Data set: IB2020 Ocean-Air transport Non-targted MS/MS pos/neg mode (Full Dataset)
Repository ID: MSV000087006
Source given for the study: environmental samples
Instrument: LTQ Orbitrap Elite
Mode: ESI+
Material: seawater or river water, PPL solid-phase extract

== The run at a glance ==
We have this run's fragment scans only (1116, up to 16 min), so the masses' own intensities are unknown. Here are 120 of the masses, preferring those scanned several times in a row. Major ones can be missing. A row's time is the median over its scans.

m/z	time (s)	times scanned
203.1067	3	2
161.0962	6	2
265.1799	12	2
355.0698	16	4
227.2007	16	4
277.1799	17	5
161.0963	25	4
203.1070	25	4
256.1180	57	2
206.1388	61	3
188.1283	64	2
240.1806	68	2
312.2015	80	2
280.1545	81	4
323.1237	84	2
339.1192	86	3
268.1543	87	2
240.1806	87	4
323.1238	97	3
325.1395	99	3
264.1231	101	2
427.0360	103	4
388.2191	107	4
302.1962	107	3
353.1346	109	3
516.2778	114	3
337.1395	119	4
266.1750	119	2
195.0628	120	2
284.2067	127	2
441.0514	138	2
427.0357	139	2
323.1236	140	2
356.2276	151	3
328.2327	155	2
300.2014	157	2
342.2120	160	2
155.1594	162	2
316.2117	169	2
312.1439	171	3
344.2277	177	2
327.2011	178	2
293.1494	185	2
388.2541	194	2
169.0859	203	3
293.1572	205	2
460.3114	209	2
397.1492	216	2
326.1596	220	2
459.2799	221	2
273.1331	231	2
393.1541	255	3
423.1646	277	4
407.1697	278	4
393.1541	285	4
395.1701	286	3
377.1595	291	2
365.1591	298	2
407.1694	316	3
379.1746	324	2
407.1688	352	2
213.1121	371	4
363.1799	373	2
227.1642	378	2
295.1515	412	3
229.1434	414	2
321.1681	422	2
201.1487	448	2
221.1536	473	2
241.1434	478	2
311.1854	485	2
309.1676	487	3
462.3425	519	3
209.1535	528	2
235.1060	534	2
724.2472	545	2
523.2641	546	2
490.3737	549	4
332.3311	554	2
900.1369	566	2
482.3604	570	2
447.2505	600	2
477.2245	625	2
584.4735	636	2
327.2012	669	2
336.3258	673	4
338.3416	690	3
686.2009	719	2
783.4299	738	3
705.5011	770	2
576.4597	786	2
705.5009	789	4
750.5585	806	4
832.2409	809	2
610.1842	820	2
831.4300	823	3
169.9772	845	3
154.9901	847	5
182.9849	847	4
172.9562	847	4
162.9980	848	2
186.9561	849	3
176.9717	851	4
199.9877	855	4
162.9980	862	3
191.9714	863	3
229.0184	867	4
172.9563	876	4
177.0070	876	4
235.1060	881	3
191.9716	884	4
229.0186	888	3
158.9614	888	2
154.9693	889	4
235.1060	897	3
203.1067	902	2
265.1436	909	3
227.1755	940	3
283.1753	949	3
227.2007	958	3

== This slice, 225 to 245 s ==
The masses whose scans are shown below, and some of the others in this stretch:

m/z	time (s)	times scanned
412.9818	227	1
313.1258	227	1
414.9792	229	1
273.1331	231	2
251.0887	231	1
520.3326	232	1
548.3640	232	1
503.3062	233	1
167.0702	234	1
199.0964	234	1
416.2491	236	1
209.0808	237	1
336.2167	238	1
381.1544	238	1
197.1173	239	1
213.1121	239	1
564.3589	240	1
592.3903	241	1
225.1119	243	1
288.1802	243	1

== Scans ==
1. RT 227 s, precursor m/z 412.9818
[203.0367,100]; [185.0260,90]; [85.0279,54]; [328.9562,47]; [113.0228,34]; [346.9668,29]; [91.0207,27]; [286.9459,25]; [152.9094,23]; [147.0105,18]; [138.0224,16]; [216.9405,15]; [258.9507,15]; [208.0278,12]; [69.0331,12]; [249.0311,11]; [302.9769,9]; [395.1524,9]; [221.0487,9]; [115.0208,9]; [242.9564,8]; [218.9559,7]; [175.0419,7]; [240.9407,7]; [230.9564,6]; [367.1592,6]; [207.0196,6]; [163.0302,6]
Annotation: Reads as metal adduct ion.

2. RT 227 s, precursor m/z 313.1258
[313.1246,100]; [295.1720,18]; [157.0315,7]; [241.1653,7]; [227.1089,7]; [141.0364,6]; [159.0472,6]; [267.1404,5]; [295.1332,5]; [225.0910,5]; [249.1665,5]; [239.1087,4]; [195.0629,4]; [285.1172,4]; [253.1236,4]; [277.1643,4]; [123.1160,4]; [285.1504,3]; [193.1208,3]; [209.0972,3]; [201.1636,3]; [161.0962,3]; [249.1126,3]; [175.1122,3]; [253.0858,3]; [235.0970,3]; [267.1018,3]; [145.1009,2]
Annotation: Best ion formula, uncertain: C13H22NaO7+. Another ion of the same compound would help confirm this.

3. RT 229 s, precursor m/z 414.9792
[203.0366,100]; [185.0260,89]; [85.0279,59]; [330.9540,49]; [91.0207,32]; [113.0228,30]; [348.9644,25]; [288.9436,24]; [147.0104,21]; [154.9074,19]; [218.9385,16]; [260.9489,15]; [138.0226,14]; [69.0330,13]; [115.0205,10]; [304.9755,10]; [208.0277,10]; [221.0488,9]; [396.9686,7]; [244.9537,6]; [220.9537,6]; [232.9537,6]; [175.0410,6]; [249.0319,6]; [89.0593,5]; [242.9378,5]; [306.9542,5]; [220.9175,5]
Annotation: Fragments with one fitting formula: 113.0228 C5H5O3+, 89.0593 C4H9O2+, 85.0279 C4H5O2+, 69.0330 C4H5O+. No confident formula. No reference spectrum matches.

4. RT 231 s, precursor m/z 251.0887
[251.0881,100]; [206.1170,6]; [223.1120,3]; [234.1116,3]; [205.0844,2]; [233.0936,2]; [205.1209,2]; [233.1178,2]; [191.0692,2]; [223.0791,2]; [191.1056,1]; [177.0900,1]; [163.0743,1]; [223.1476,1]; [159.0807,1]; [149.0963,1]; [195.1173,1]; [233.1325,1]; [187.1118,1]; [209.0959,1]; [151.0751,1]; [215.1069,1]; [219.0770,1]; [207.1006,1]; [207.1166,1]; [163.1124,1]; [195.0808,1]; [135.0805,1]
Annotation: Best ion formula, uncertain: C11H16NaO5+. Another ion of the same compound would help confirm this.

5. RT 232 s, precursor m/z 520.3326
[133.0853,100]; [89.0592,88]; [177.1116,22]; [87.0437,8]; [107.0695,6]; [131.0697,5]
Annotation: Putatively undecaethylene glycol (C22H46O12, [M+NH4]+): OCCOCCOCCOCCOCCOCCOCCOCCOCCOCCOCCO A positional isomer or stereoisomer could give the same spectrum. Class: Organic oxygen compounds > Organooxygen compounds.
Assigned peaks: m/z 177.1116 C8H17O4+ (*CCOCCOCCOCCO); m/z 133.0853 C6H13O3+ (*CCOCCOCCO); m/z 131.0697 C6H11O3+; m/z 89.0592 C4H9O2+ (*CCOCCO); m/z 87.0437 C4H7O2+

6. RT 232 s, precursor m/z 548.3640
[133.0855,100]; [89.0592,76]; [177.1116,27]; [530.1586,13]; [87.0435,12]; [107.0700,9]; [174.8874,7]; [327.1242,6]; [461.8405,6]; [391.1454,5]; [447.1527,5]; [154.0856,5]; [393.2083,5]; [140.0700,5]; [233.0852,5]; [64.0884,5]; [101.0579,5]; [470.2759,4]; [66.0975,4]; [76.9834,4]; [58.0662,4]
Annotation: Likely formula C24H50O12 ([M+NH4]+, ion C24H54NO12+). Class: Organooxygen compounds.
Ranked candidates for C24H50O12 [M+NH4]+: CCOCCOCCOCCOCCOCCOCCOCCOCCOCCOCCOCCO (in silico), p=13%; none of these, p=87%
Assigned peaks: m/z 177.1116 C8H17O4+; m/z 154.0856 C8H12NO2+; m/z 133.0855 C6H13O3+; m/z 107.0700 C4H11O3+; m/z 89.0592 C4H9O2+; m/z 87.0435 C4H7O2+

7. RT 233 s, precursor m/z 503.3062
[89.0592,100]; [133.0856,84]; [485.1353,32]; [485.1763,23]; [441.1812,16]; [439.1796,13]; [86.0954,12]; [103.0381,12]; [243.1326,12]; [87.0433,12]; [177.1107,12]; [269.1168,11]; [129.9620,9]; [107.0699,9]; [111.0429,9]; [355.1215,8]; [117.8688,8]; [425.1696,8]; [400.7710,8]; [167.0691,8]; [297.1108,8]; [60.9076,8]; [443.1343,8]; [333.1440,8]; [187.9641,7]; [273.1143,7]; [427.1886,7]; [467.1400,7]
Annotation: Fragments with one fitting formula: 133.0856 C6H13O3+, 107.0699 C4H11O3+, 103.0381 C4H7O3+, 89.0592 C4H9O2+, 87.0433 C4H7O2+. Possible markers: 133.0856 (polyethylene glycol unit), 89.0592 (polyethylene glycol unit). No confident formula. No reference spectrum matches.

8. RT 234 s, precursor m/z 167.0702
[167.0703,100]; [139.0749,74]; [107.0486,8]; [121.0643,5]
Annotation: The ion is C9H11O3+. This scan alone may not settle the call.
Assigned peaks: m/z 167.0703 C9H11O3+ (precursor); m/z 139.0749 C8H11O2+ (loss of CO); m/z 121.0643 C8H9O+ (loss of CH2O2); m/z 107.0486 C7H7O+ (loss of C2H4O2)

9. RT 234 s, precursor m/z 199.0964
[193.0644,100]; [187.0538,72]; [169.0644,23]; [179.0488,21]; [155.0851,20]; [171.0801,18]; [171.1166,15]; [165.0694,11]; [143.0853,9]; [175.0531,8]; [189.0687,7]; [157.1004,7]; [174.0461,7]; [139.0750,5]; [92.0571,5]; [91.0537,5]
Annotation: The ion is C10H15O4+. This scan alone may not settle the call.

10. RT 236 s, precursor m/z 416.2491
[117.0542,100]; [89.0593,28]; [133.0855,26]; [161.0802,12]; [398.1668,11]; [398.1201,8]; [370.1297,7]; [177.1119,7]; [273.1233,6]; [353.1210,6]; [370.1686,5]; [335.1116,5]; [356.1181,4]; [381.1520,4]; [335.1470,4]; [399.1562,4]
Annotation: [M+NH4]+ of C17H34O10; best candidate, uncertain: COC(=O)COCCOCCOCCOCCOCCOCCOCCO. Class: Carboxylic acids and derivatives.
Ranked candidates for C17H34O10 [M+NH4]+: COC(=O)COCCOCCOCCOCCOCCOCCOCCO, p=66%; O=C(O)CCOCCOCCOCCOCCOCCOCCOCCO, p=4%; none of these, p=30%
Assigned peaks: m/z 177.1119 C8H17O4+; m/z 161.0802 C7H13O4+; m/z 133.0855 C6H13O3+; m/z 117.0542 C5H9O3+; m/z 89.0593 C4H9O2+

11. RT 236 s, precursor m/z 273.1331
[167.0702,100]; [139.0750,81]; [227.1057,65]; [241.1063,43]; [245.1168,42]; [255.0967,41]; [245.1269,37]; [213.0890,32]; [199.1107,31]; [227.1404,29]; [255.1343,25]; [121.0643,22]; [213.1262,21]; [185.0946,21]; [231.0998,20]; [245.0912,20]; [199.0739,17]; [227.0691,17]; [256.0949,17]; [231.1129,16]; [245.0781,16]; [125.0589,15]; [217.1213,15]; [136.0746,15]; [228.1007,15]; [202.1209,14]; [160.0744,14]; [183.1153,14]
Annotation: The ion is C13H21O6+. This scan alone may not settle the call.

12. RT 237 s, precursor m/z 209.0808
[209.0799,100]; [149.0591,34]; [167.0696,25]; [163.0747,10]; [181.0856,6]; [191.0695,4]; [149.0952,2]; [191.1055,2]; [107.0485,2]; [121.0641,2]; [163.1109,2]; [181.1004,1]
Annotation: The ion is C11H13O4+.
Assigned peaks: m/z 209.0799 C11H13O4+ (precursor); m/z 191.0695 C11H11O3+ (loss of H2O); m/z 181.0856 C10H13O3+ (loss of CO); m/z 167.0696 C9H11O3+ (loss of C2H2O); m/z 163.0747 C10H11O2+ (loss of CH2O2); m/z 149.0591 C9H9O2+ (loss of C2H4O2); m/z 121.0641 C8H9O+ (loss of C3H4O3); m/z 107.0485 C7H7O+ (loss of C4H6O3)

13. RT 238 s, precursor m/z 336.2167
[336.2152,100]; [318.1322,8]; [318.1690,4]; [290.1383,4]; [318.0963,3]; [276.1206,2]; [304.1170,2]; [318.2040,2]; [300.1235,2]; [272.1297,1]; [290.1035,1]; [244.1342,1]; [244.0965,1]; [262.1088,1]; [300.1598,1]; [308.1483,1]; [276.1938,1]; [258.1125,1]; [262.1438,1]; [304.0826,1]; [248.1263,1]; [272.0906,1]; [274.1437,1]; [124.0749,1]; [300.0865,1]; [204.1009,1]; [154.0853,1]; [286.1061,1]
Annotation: Reads as calcium adduct ion (CaC13H34N3O4+).

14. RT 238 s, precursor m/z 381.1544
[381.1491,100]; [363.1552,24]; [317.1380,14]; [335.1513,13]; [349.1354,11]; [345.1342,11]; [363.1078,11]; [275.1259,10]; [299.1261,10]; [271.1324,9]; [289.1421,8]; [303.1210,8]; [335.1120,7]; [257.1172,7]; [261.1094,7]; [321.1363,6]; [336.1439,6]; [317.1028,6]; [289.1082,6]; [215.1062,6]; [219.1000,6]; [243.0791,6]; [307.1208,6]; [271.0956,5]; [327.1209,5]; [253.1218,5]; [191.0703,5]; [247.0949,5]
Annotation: Losses from the precursor: C2H6O to 335.1120, 3 H2O to 327.1209, CH2O2 + H2O to 317.1380, C6H10O5 to 219.1000. No confident formula. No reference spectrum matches.

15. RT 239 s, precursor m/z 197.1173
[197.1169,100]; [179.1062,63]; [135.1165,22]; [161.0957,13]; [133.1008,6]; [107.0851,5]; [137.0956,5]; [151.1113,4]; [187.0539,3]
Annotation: Level 2: Loliolide | C11H16O3 | [M+H]+ | CC1(C)CC(O)CC2(C)OC(=O)C=C12. Belongs to Organoheterocyclic compounds / Benzofurans.
Assigned peaks: m/z 197.1169 C11H17O3+ (precursor); m/z 179.1062 C11H15O2+ (loss of H2O); m/z 161.0957 C11H13O+ (loss of 2 H2O); m/z 151.1113 C10H15O+ (loss of CH2O2); m/z 137.0956 C9H13O+ (loss of C2H4O2); m/z 135.1165 C10H15+ (loss of CH2O3); m/z 133.1008 C10H13+ (loss of CH2O2 + H2O); m/z 107.0851 C8H11+ (loss of C3H6O3)

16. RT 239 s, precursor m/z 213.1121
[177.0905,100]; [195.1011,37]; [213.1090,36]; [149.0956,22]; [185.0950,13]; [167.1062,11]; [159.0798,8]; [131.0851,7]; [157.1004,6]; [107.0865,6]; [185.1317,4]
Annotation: Likely formula C11H16O4 ([M+H]+, ion C11H17O4+).
Assigned peaks: m/z 213.1090 C11H17O4+ (precursor); m/z 195.1011 C11H15O3+ (loss of H2O); m/z 177.0905 C11H13O2+ (loss of 2 H2O); m/z 167.1062 C10H15O2+ (loss of CH2O2); m/z 159.0798 C11H11O+ (loss of 3 H2O); m/z 149.0956 C10H13O+ (loss of CH2O2 + H2O); m/z 131.0851 C10H11+

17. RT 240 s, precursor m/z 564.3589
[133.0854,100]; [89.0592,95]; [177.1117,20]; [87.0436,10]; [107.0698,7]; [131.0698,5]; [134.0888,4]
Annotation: [M+NH4]+ of C24H50O13. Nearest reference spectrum dodecaethylene glycol, OCCOCCOCCOCCOCCOCCOCCOCCOCCOCCOCCOCCO; the fit is partial, so an isomer is as likely. Compound class: Organooxygen compounds.
Assigned peaks: m/z 177.1117 C8H17O4+; m/z 133.0854 C6H13O3+; m/z 131.0698 C6H11O3+; m/z 89.0592 C4H9O2+; m/z 87.0436 C4H7O2+

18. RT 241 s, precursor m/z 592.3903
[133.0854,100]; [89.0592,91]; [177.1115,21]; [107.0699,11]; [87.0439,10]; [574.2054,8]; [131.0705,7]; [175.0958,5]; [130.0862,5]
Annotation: Likely formula C26H54O13 ([M+NH4]+, ion C26H58NO13+).
Ranked candidates for C26H54O13 [M+NH4]+: CCOCCOCCOCCOCCOCCOCCOCCOCCOCCOCCOCCOCCO, p=43%; OCCOCCOCCOCCOCCOCCCCOCCOCCOCCOCCOCCOCCO, p=5%; none of these, p=52%
Assigned peaks: m/z 177.1115 C8H17O4+; m/z 175.0958 C8H15O4+; m/z 133.0854 C6H13O3+; m/z 131.0705 C6H11O3+; m/z 107.0699 C4H11O3+; m/z 89.0592 C4H9O2+; m/z 87.0439 C4H7O2+

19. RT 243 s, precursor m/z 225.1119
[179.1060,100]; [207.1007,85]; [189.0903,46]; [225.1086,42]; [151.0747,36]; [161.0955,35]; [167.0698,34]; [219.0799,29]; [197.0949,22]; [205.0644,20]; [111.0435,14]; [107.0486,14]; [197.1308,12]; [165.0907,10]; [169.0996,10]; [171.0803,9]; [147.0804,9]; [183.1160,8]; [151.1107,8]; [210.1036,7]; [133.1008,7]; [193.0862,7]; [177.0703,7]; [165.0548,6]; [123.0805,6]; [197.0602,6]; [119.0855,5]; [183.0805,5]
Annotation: The ion is C12H17O4+.
Assigned peaks: m/z 225.1086 C12H17O4+ (precursor); m/z 207.1007 C12H15O3+ (loss of H2O); m/z 189.0903 C12H13O2+ (loss of 2 H2O); m/z 179.1060 C11H15O2+ (loss of CH2O2); m/z 171.0803 C12H11O+ (loss of 3 H2O); m/z 167.0698 C9H11O3+ (loss of C3H6O); m/z 165.0907 C10H13O2+ (loss of C2H4O2); m/z 165.0548 C9H9O3+ (loss of C3H8O); m/z 161.0955 C11H13O+ (loss of CH2O2 + H2O); m/z 151.1107 C10H15O+ (loss of C2H2O3); m/z 151.0747 C9H11O2+ (loss of C3H6O2); m/z 147.0804 C10H11O+ (loss of C2H6O3); m/z 133.1008 C10H13+ (loss of C2H4O4); m/z 123.0805 C8H11O+ (loss of C4H6O3); m/z 119.0855 C9H11+ (loss of C3H6O4); m/z 111.0435 C6H7O2+ (loss of C6H10O2); m/z 107.0486 C7H7O+ (loss of C5H10O3)

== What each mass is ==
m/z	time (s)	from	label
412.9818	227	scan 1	probably a metal adduct ion
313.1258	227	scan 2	tentatively C13H22NaO7+
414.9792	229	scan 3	unlabelled
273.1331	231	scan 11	probably C13H21O6+
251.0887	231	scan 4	tentatively C11H16NaO5+
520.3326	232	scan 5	putatively undecaethylene glycol, C22H46O12 [M+NH4]+, usually a lab contaminant
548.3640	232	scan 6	probably C24H50O12 [M+NH4]+, in a PEG-type series, so probably a contaminant
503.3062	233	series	likely an ethoxylated polymer, in a series 44.026 Da apart in neutral mass
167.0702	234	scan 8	probably C9H11O3+
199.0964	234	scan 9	probably C10H15O4+
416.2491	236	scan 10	tentatively COC(=O)COCCOCCOCCOCCOCCOCCOCCO, C17H34O10 [M+NH4]+, usually a lab contaminant
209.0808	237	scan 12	C11H13O4+
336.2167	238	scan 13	probably a calcium adduct ion
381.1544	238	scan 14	unlabelled
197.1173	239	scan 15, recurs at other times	putatively Loliolide, C11H16O3 [M+H]+ (perhaps background, or a peak's tail)
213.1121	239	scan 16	probably C11H16O4 [M+H]+
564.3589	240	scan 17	tentatively dodecaethylene glycol or an isomer, C24H50O13 [M+NH4]+, usually a lab contaminant
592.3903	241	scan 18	probably C26H54O13 [M+NH4]+, in a PEG-type series, so probably a contaminant
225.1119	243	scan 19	C12H17O4+
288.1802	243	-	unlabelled